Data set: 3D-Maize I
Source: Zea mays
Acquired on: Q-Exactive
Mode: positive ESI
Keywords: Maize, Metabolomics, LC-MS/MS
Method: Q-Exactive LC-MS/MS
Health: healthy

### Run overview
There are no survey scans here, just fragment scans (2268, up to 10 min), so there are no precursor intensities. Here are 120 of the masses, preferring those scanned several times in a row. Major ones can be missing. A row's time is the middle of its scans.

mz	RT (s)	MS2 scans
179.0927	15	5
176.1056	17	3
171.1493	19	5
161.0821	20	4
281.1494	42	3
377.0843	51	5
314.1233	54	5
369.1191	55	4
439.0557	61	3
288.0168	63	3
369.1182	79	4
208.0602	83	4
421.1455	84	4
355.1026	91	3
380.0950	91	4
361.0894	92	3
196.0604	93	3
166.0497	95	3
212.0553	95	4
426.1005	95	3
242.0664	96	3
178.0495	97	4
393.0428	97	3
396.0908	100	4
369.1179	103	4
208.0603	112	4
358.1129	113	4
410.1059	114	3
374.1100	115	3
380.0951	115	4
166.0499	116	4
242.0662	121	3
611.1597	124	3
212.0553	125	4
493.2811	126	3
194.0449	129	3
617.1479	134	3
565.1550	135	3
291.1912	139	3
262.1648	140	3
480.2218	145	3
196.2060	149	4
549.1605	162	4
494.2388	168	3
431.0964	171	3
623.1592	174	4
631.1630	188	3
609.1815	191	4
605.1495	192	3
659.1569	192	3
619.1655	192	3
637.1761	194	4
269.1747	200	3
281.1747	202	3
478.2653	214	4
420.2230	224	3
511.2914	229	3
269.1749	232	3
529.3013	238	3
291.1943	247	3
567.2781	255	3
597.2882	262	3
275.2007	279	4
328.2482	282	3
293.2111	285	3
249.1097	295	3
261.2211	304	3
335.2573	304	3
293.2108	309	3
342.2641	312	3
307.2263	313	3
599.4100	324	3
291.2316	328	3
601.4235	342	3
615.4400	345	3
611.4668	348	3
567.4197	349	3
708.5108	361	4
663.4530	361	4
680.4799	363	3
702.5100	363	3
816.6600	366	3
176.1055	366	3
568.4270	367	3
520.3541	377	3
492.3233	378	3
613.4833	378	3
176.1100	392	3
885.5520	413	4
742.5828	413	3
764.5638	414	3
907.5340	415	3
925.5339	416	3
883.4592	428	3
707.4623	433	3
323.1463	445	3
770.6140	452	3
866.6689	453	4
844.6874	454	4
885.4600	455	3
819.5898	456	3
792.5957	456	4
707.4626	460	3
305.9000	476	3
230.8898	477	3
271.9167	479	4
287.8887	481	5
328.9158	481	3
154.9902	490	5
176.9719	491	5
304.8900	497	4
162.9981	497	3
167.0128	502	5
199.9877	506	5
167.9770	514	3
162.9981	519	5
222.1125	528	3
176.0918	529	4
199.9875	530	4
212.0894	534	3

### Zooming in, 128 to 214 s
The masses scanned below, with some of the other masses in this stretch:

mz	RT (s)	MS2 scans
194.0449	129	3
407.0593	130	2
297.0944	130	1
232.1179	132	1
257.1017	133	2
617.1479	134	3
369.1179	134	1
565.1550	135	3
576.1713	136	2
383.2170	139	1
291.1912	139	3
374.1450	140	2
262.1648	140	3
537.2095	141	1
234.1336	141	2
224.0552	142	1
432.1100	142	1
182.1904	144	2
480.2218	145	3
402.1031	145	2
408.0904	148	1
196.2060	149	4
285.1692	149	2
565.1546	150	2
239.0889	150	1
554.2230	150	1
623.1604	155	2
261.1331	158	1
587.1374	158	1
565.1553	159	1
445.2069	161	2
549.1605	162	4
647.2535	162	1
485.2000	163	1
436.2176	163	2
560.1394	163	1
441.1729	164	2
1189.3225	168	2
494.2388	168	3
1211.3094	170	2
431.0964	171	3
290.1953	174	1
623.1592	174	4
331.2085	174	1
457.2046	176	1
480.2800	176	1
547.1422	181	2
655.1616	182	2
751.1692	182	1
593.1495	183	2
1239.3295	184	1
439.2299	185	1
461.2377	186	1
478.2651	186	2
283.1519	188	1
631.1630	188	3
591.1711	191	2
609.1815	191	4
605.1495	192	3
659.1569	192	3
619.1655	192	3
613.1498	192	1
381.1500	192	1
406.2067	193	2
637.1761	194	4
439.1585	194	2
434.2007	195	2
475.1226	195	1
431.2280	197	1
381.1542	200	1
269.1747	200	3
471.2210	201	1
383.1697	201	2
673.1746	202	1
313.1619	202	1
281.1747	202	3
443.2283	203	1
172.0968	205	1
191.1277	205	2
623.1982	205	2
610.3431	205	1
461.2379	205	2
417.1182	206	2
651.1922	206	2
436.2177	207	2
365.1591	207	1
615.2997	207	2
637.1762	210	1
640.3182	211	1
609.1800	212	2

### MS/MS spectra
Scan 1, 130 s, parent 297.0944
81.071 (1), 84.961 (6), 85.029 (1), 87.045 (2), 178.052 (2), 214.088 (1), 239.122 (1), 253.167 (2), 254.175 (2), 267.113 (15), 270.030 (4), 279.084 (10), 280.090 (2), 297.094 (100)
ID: Precursor loses H2O to 279.084. Low-mass fragments fit 85.029 C4H5O2+, 81.071 C6H9+.

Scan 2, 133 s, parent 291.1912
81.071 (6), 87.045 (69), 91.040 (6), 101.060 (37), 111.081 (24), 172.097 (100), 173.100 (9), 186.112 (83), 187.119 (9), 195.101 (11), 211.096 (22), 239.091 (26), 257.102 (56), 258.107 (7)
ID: Ranked ion formulas (unconfirmed): C13H27N2O5+, score 0.51. The first would be C13H26N2O5 as [M+H]+. Assuming C13H27N2O5+: fragments: 195.101 C11H15O3+, 186.112 C9H16NO3+, 172.097 C8H14NO3+, 111.081 C7H11O+, 101.060 C5H9O2+, 87.045 C4H7O2+.

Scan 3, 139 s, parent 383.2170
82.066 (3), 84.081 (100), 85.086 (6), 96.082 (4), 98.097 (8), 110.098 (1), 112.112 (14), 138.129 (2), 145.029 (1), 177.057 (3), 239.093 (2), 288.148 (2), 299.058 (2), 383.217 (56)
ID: Ranked ion formulas (unconfirmed): C19H31N2O6+, score 0.46. Low-mass fragments fit 112.112 C7H14N+, 98.097 C6H12N+, 84.081 C5H10N+.

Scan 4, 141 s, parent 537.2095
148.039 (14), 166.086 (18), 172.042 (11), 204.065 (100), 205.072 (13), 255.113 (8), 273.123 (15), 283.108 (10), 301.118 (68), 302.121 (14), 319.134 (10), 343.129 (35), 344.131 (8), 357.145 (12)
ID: Best ion formula, uncertain: C25H33N2O11+.
Assigned peaks:
m/z 148.039 C8H6NO2+
m/z 166.086 C9H12NO2+
m/z 204.065 C11H10NO3+
m/z 255.113 C15H15N2O2+
m/z 273.123 C15H17N2O3+
m/z 283.108 C16H15N2O3+
m/z 301.118 C16H17N2O4+
m/z 319.134 C9H23N2O10+
m/z 343.129 C18H19N2O5+
m/z 357.145 C19H21N2O5+

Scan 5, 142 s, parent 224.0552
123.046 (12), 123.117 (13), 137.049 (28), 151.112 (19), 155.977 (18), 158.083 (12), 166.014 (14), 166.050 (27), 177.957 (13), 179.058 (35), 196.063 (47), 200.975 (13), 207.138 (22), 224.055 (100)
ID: Composition C10H10NO5+; not identified further. This scan alone may not settle the call.

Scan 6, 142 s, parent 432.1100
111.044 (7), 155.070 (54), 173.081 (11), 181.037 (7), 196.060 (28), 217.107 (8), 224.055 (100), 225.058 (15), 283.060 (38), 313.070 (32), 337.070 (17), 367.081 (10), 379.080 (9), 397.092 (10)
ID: Ranked ion formulas (unconfirmed): C24H18NO7+, score 0.14.

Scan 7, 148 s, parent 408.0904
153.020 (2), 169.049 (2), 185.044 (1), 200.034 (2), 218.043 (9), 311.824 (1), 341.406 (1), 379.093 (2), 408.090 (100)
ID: Best ion formula, uncertain: C16H19NNaO10+.
Assigned peaks:
m/z 169.049 C8H9O4+
m/z 200.034 C11H6NO3+
m/z 218.043 C9H9NNaO4+
m/z 408.090 C16H19NNaO10+ precursor

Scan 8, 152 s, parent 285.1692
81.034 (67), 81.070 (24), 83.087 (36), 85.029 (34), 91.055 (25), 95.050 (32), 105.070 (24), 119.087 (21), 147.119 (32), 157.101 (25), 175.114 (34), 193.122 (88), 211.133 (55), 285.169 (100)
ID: Ion C15H25O5+, likely [M+H]+ of C15H24O5; structure open. Likely class: Fatty Acyls.
Assigned peaks:
m/z 81.034 C5H5O+
m/z 81.070 C6H9+
m/z 85.029 C4H5O2+
m/z 91.055 C7H7+
m/z 95.050 C6H7O+
m/z 105.070 C8H9+
m/z 157.101 C12H13+
m/z 193.122 C12H17O2+ loss of C3H8O3
m/z 211.133 C12H19O3+ loss of C3H6O2
m/z 285.169 C15H25O5+ precursor
Candidates for C15H24O5 [M+H]+, with the chance of each:
0.11 O=C(CCCCCCCc1ccco1)OCC(O)CO (in silico)
0.10 CCC=CCC1C(=O)CCC1CC(=O)OCC(O)CO
0.79 none of these

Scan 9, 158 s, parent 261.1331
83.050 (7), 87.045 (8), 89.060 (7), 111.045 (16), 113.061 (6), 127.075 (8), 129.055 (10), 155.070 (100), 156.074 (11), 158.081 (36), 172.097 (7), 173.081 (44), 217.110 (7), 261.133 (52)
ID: Best ion formula, uncertain: C12H21O6+.
Assigned peaks:
m/z 87.045 C4H7O2+
m/z 89.060 C4H9O2+
m/z 111.045 C6H7O2+
m/z 127.075 C7H11O2+
m/z 129.055 C6H9O3+
m/z 155.070 C8H11O3+
m/z 173.081 C8H13O4+ loss of C4H8O2
m/z 261.133 C12H21O6+ precursor

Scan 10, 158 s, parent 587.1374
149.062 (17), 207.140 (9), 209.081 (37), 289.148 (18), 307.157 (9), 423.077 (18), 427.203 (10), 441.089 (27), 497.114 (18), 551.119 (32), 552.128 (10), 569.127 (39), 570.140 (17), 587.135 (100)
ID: Likely Apigenin 6-C-glucoside 8-C-arabinoside, O=c1cc(-c2ccc(O)cc2)oc2c(C3OC(CO)C(O)C3O)c(O)c(C3OC(CO)C(O)C(O)C3O)c(O)c12 or a close isomer (C26H28O14, [M+Na]+).

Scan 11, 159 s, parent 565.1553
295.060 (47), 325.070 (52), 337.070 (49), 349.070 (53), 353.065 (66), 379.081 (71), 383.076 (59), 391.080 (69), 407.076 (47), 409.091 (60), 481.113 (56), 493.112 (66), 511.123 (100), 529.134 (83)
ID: Elutes with scan 10, and together they fit one molecule, C26H28O14, as [M+Na]+ there and [M+H]+ here. Without that clue: Likely O=c1cc(-c2ccc(O)cc2)oc2c(C3OC(CO)C(O)C(O)C3O)c(O)c(C3OC(CO)C(O)C3O)c(O)c12 or a close isomer (C26H28O14, [M+H]+). Likely class: Flavonoids.
Assigned peaks:
m/z 295.060 C17H11O5+
m/z 325.070 C18H13O6+
m/z 337.070 C19H13O6+
m/z 353.065 C19H13O7+
m/z 383.076 C20H15O8+
m/z 481.113 C25H21O10+
m/z 493.112 C26H21O10+
m/z 511.123 C26H23O11+ loss of 3 H2O
m/z 529.134 C26H25O12+ loss of 2 H2O

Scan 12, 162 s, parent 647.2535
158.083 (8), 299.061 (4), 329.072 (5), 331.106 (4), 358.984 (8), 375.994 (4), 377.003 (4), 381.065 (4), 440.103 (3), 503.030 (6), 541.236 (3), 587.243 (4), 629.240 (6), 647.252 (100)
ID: Unassigned.

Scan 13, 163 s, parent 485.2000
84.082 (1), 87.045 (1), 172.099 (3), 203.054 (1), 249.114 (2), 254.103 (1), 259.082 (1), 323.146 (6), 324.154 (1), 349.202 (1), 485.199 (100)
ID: Best ion formula, uncertain: C21H34NaO11+.
Assigned peaks:
m/z 203.054 C6H12NaO6+
m/z 249.114 C14H17O4+
m/z 259.082 C11H15O7+
m/z 323.146 C15H24NaO6+
m/z 349.202 C20H29O5+
m/z 485.199 C21H34NaO11+ precursor

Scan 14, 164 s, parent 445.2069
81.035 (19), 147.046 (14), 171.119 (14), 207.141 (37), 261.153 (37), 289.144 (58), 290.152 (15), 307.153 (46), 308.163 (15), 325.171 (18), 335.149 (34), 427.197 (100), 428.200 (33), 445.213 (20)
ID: Ranked ion formulas (unconfirmed): C23H30FN4O2S+, score 0.11. Precursor loses H2O to 427.197.

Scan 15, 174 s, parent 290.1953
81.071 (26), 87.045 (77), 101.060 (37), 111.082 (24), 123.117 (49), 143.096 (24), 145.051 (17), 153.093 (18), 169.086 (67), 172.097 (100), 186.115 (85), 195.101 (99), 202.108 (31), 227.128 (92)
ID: Best ion formula, uncertain: C14H28NO5+.
Assigned peaks:
m/z 81.071 C6H9+
m/z 87.045 C4H7O2+
m/z 101.060 C5H9O2+
m/z 123.117 C9H15+
m/z 145.051 C6H9O4+
m/z 172.097 C8H14NO3+
m/z 195.101 C11H15O3+
m/z 202.108 C9H16NO4+ loss of C5H12O
m/z 227.128 C12H19O4+

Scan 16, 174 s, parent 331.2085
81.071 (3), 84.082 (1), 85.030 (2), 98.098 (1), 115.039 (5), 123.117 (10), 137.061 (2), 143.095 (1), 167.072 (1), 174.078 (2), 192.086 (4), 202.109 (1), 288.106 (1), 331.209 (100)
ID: Ion C15H32NaO6+, likely [M+Na]+ of C15H32O6; structure open. This ion alone may not settle the call.
Assigned peaks:
m/z 115.039 C5H7O3+
m/z 123.117 C9H15+
m/z 137.061 C8H9O2+
m/z 331.209 C15H32NaO6+ precursor

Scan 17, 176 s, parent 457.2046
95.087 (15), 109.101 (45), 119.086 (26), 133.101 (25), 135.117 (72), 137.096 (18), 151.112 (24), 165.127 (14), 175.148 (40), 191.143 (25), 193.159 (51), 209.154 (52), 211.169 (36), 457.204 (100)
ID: Ranked ion formulas (unconfirmed): C20H34NaO10+, score 0.30; C22H33O10+, score 0.14. Precursor loses C12H20O10 to 133.101. Low-mass fragments fit 135.117 C10H15+, 133.101 C10H13+, 119.086 C9H11+, 109.101 C8H13+.

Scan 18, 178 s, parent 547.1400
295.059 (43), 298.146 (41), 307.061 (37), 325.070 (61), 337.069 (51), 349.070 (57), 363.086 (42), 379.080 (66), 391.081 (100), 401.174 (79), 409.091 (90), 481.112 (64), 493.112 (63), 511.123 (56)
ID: Precursor loses 3 H2O to 493.112.

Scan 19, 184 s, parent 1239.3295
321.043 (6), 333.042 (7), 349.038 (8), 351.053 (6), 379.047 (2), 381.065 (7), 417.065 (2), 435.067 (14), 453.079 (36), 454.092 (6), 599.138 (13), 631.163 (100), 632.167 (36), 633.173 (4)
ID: Best ion formula, uncertain: C56H64NaO30+. Some main peaks are unassigned, so the spectrum may be mixed.

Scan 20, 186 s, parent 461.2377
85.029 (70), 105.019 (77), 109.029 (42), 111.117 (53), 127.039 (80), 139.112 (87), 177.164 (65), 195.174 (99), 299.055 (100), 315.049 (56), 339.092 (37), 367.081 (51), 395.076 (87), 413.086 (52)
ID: Ion C22H37O10+, likely [M+H]+ of C22H36O10; structure open.
Assigned peaks:
m/z 85.029 C4H5O2+
m/z 105.019 C3H5O4+
m/z 109.029 C6H5O2+
m/z 111.117 C8H15+
m/z 127.039 C6H7O3+
m/z 139.112 C9H15O+
m/z 177.164 C13H21+
m/z 195.174 C13H23O+
Candidates for C22H36O10 [M+H]+, with the chance of each:
0.10 CC(CCC1C(C)CC(=O)CC1(C)C)OC1OC(COC(=O)CC(=O)O)C(O)C(O)C1O (in silico)
0.90 none of these

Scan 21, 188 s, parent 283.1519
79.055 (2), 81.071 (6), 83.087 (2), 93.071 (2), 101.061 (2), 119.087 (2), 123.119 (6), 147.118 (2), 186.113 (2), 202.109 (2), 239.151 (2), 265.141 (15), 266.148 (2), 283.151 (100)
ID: Ion C13H24NaO5+, likely [M+Na]+ of C13H24O5; structure open. This scan alone may not settle the call.
Assigned peaks:
m/z 79.055 C6H7+
m/z 83.087 C6H11+
m/z 93.071 C7H9+
m/z 101.061 C5H9O2+
m/z 119.087 C9H11+
m/z 147.118 C11H15+
m/z 265.141 C13H22NaO4+ loss of H2O
m/z 283.151 C13H24NaO5+ precursor

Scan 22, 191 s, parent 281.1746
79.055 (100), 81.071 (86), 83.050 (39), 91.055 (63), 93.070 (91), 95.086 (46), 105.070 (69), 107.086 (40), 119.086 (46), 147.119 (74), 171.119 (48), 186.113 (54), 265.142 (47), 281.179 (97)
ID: Ranked ion formulas (unconfirmed): C16H25O4+, score 0.39. Low-mass fragments fit 119.086 C9H11+, 107.086 C8H11+, 105.070 C8H9+, 95.086 C7H11+, 93.070 C7H9+, 91.055 C7H7+, 83.050 C5H7O+, 81.071 C6H9+, 79.055 C6H7+.

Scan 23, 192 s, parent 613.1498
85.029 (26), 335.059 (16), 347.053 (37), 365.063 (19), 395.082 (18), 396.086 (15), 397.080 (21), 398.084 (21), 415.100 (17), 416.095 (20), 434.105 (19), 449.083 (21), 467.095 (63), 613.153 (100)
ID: Ion C28H30NaO14+, likely [M+Na]+ of C28H30O14; structure open.
Assigned peaks:
m/z 85.029 C4H5O2+
m/z 335.059 C10H16NaO11+
m/z 347.053 C18H12NaO6+
m/z 365.063 C18H14NaO7+
m/z 396.086 C21H16O8+•
m/z 415.100 C19H20NaO9+
m/z 467.095 C22H20NaO10+
m/z 613.153 C28H30NaO14+ precursor

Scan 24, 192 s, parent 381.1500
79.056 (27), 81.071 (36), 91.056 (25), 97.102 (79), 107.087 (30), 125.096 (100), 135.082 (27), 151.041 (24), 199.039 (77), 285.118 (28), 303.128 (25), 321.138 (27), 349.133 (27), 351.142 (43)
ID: Low-mass fragments fit 97.102 C7H13+, 81.071 C6H9+.

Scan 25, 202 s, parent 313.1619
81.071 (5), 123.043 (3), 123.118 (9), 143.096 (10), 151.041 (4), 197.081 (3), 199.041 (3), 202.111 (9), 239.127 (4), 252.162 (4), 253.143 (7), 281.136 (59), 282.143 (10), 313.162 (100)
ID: Best ion formula, uncertain: C14H26NaO6+.
Assigned peaks:
m/z 81.071 C6H9+
m/z 123.043 C5H8NaO2+
m/z 281.136 C13H22NaO5+ loss of CH4O
m/z 313.162 C14H26NaO6+ precursor

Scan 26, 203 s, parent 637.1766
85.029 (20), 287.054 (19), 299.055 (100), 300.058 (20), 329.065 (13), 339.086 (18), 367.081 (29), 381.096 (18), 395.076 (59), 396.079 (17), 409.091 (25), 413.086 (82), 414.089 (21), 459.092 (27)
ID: Ion C29H33O16+, likely [M+H]+ of C29H32O16; structure open.
Assigned peaks:
m/z 85.029 C4H5O2+
m/z 287.054 C15H11O6+
m/z 299.055 C16H11O6+
m/z 329.065 C17H13O7+
m/z 339.086 C19H15O6+
m/z 367.081 C20H15O7+
m/z 381.096 C21H17O7+
m/z 395.076 C21H15O8+
m/z 409.091 C22H17O8+
m/z 413.086 C21H17O9+
m/z 459.092 C22H19O11+

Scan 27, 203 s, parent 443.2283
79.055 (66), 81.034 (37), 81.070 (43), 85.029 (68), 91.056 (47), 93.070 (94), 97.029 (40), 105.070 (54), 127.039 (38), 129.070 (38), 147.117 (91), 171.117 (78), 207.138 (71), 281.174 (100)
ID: Composition C22H35O9+; not identified further.
Assigned peaks:
m/z 79.055 C6H7+
m/z 81.034 C5H5O+
m/z 81.070 C6H9+
m/z 85.029 C4H5O2+
m/z 93.070 C7H9+
m/z 97.029 C5H5O2+
m/z 105.070 C8H9+
m/z 127.039 C6H7O3+
m/z 129.070 C10H9+
m/z 147.117 C11H15+
m/z 171.117 C13H15+
m/z 207.138 C13H19O2+
m/z 281.174 C16H25O4+

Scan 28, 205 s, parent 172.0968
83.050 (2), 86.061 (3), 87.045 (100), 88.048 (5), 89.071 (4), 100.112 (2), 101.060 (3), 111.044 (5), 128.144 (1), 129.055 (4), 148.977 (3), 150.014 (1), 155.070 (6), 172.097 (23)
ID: Composition C8H14NO3+; not identified further.
Assigned peaks:
m/z 87.045 C4H7O2+ loss of C4H7NO
m/z 111.044 C6H7O2+ loss of C2H7NO
m/z 129.055 C6H9O3+ loss of C2H5N
m/z 155.070 C8H11O3+ loss of NH3
m/z 172.097 C8H14NO3+ precursor

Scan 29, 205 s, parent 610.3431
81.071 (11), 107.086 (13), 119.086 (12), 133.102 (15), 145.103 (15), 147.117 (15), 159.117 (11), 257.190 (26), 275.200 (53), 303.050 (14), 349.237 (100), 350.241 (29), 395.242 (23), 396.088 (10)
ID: Low-mass fragments fit 159.117 C12H15+, 147.117 C11H15+, 133.102 C10H13+, 119.086 C9H11+, 107.086 C8H11+.

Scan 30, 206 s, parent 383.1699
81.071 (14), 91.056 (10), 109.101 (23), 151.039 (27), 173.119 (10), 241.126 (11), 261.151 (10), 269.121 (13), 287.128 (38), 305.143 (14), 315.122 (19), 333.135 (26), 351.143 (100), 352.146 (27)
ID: Composition C19H27O8+; not identified further. This ion alone may not settle the call.
Assigned peaks:
m/z 109.101 C8H13+
m/z 151.039 C8H7O3+
m/z 287.128 C17H19O4+
m/z 315.122 C18H19O5+
m/z 333.135 C18H21O6+
m/z 351.143 C18H23O7+ loss of CH4O

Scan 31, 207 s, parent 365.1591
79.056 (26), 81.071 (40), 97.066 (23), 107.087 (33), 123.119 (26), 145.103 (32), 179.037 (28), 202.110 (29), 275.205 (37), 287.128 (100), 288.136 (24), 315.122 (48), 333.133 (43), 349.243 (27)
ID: Ion C19H25O7+, likely [M+H]+ of C19H24O7; structure open.
Assigned peaks:
m/z 81.071 C6H9+
m/z 287.128 C17H19O4+ loss of C2H6O3
m/z 288.136 C17H20O4+•
m/z 315.122 C18H19O5+
m/z 333.133 C18H21O6+ loss of CH4O

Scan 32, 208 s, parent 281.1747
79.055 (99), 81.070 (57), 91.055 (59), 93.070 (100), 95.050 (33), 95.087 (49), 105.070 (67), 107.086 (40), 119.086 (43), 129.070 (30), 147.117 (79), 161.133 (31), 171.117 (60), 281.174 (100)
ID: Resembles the [M+H]+ spectrum of 3-methylidene-4-[(E)-3-methyl-4-(4-methyl-5-oxooxolan-2-yl)but-2-enyl]oxolan-2-one (C=C1C(=O)OCC1CC=C(C)CC1CC(C)C(=O)O1, m/z 265.1434); the precursor differs by +CH4. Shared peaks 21, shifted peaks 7. So [M+H]+ of C16H24O4. The scaffold is a hypothesis.
Assigned peaks:
m/z 79.055 C6H7+
m/z 81.070 C6H9+
m/z 91.055 C7H7+
m/z 93.070 C7H9+
m/z 95.050 C6H7O+
m/z 105.070 C8H9+
m/z 107.086 C8H11+
m/z 119.086 C9H11+
m/z 129.070 C10H9+
m/z 147.117 C11H15+
m/z 161.133 C12H17+
m/z 171.117 C13H15+
m/z 281.174 C16H25O4+ precursor

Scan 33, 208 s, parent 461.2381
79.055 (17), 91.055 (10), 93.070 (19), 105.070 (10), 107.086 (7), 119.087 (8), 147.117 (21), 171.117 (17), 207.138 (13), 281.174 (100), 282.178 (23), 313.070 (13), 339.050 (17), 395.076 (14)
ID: Ion C22H37O10+, likely [M+H]+ of C22H36O10; structure open.
Assigned peaks:
m/z 79.055 C6H7+
m/z 91.055 C7H7+
m/z 93.070 C7H9+
m/z 105.070 C8H9+
m/z 107.086 C8H11+
m/z 147.117 C11H15+
m/z 171.117 C13H15+
m/z 207.138 C13H19O2+
m/z 281.174 C16H25O4+

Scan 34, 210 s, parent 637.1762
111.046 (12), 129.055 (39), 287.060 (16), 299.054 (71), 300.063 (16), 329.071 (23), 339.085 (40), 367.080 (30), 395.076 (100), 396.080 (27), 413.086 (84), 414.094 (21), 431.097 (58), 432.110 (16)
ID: Ion C29H33O16+, likely [M+H]+ of C29H32O16; structure open.
Assigned peaks:
m/z 129.055 C6H9O3+
m/z 287.060 C8H15O11+
m/z 299.054 C16H11O6+
m/z 300.063 C16H12O6+•
m/z 329.071 C10H17O12+
m/z 339.085 C19H15O6+
m/z 367.080 C20H15O7+
m/z 395.076 C21H15O8+
m/z 413.086 C21H17O9+
m/z 414.094 C21H18O9+•
m/z 431.097 C21H19O10+

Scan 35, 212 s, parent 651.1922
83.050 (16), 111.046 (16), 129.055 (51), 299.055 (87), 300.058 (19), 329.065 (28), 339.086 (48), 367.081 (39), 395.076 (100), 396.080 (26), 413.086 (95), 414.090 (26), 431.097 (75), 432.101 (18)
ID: Ion C30H35O16+, likely [M+H]+ of C30H34O16; structure open. Likely class: Flavonoids.
Assigned peaks:
m/z 83.050 C5H7O+
m/z 129.055 C6H9O3+
m/z 299.055 C16H11O6+
m/z 329.065 C17H13O7+
m/z 339.086 C19H15O6+
m/z 367.081 C20H15O7+
m/z 395.076 C21H15O8+
m/z 413.086 C21H17O9+
m/z 431.097 C21H19O10+

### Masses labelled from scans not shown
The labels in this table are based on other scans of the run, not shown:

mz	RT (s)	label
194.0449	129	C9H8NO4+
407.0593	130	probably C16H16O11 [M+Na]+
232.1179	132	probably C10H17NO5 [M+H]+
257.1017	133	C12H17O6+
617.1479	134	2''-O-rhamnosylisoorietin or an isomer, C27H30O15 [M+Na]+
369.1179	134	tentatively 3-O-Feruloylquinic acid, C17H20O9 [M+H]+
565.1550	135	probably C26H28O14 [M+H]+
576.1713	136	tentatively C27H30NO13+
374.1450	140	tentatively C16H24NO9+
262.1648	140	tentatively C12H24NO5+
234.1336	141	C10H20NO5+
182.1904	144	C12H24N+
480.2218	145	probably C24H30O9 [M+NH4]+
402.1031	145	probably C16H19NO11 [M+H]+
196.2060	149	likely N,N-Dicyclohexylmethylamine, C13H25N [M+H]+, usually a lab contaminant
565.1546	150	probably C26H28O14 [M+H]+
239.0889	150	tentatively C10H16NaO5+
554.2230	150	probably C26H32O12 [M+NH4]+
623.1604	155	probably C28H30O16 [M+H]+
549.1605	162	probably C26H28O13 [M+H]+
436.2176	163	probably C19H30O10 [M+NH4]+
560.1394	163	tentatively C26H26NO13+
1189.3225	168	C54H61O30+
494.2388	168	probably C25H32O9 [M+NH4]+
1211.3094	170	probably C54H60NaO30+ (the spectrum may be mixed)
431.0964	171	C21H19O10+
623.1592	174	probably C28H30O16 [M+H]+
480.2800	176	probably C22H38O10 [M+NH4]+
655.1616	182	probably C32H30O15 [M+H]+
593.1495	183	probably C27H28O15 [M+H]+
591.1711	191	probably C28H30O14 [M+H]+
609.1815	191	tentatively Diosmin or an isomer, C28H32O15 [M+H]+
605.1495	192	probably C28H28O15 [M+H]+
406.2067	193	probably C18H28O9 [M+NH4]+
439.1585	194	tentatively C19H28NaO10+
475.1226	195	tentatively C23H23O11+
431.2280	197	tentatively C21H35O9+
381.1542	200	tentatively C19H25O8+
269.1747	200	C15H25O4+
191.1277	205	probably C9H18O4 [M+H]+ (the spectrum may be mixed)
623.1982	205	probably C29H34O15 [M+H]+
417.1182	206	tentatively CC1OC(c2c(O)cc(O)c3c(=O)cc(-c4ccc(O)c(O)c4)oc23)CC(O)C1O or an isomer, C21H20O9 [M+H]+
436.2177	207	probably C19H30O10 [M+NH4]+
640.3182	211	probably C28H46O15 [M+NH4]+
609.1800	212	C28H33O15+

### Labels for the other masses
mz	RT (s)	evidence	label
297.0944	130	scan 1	unassigned
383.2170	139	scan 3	unassigned
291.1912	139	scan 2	unassigned
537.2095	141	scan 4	tentatively C25H33N2O11+
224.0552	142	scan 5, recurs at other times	probably C10H10NO5+ (perhaps background, or a peak's tail)
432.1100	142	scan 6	unassigned
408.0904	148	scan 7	tentatively C16H19NNaO10+
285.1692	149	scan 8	probably C15H24O5 [M+H]+
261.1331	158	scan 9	tentatively C12H21O6+
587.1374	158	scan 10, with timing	likely Apigenin 6-C-glucoside 8-C-arabinoside or an isomer, C26H28O14 [M+Na]+, though it may just be [M+Na]+ of the molecule that gives 565.1553 (C26H28O14)
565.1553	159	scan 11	likely O=c1cc(-c2ccc(O)cc2)oc2c(C3OC(CO)C(O)C(O)C3O)c(O)c(C3OC(CO)C(O)C3O)c(O)c12 or an isomer, C26H28O14 [M+H]+
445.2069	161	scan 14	unassigned
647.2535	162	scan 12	unassigned
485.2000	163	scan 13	tentatively C21H34NaO11+
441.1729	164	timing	probably [M+Na]+ of the molecule that gives 436.2176 (C19H30O10)
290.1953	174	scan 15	tentatively C14H28NO5+
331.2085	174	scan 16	probably C15H32O6 [M+Na]+
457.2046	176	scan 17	unassigned
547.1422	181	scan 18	unassigned
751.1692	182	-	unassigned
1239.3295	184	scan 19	tentatively C56H64NaO30+ (the spectrum may be mixed)
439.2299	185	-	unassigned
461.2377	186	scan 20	probably C22H36O10 [M+H]+
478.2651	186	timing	probably [M+NH4]+ of the molecule that gives 461.2377 (C22H36O10)
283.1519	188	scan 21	probably C13H24O5 [M+Na]+
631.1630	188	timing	probably [M+Na]+ of the molecule that gives 609.1815 (tentatively Diosmin or an isomer)
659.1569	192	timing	probably [M+Na]+ of the molecule that gives 637.1761 (C29H32O16)
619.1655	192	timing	probably [M+H-H2O]+ of the molecule that gives 637.1761 (C29H32O16)
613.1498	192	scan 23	probably C28H30O14 [M+Na]+
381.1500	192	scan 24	unassigned
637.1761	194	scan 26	probably C29H32O16 [M+H]+
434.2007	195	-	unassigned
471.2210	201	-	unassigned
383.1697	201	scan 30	probably C19H27O8+
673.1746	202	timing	probably [M+Na]+ of the molecule that gives 651.1922 (C30H34O16)
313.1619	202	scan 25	tentatively C14H26NaO6+
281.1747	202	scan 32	probably C16H24O4 [M+H]+
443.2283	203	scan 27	C22H35O9+
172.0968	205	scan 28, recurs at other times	C8H14NO3+ (perhaps background, or a peak's tail)
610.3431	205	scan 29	unassigned
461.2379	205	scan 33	probably C22H36O10 [M+H]+
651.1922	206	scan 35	probably C30H34O16 [M+H]+
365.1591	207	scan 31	probably C19H24O7 [M+H]+
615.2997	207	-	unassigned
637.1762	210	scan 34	probably C29H32O16 [M+H]+

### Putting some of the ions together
- At 163 s, 2 masses probably come from one molecule, C19H30O10: 436.2176 [M+NH4]+ and 441.1729 [M+Na]+.
- At 186 s, 2 masses probably come from one molecule, C22H36O10: 461.2377 [M+H]+ and 478.2651 [M+NH4]+.
- At 191 s, 2 masses probably come from one molecule, tentatively Diosmin or an isomer (C28H32O15): 609.1815 [M+H]+ and 631.1630 [M+Na]+.
- At 194 s, 3 masses probably come from one molecule, C29H32O16: 637.1761 [M+H]+, 659.1569 [M+Na]+ and 619.1655 [M+H-H2O]+.
- At 206 s, 2 masses probably come from one molecule, C30H34O16: 651.1922 [M+H]+ and 673.1746 [M+Na]+.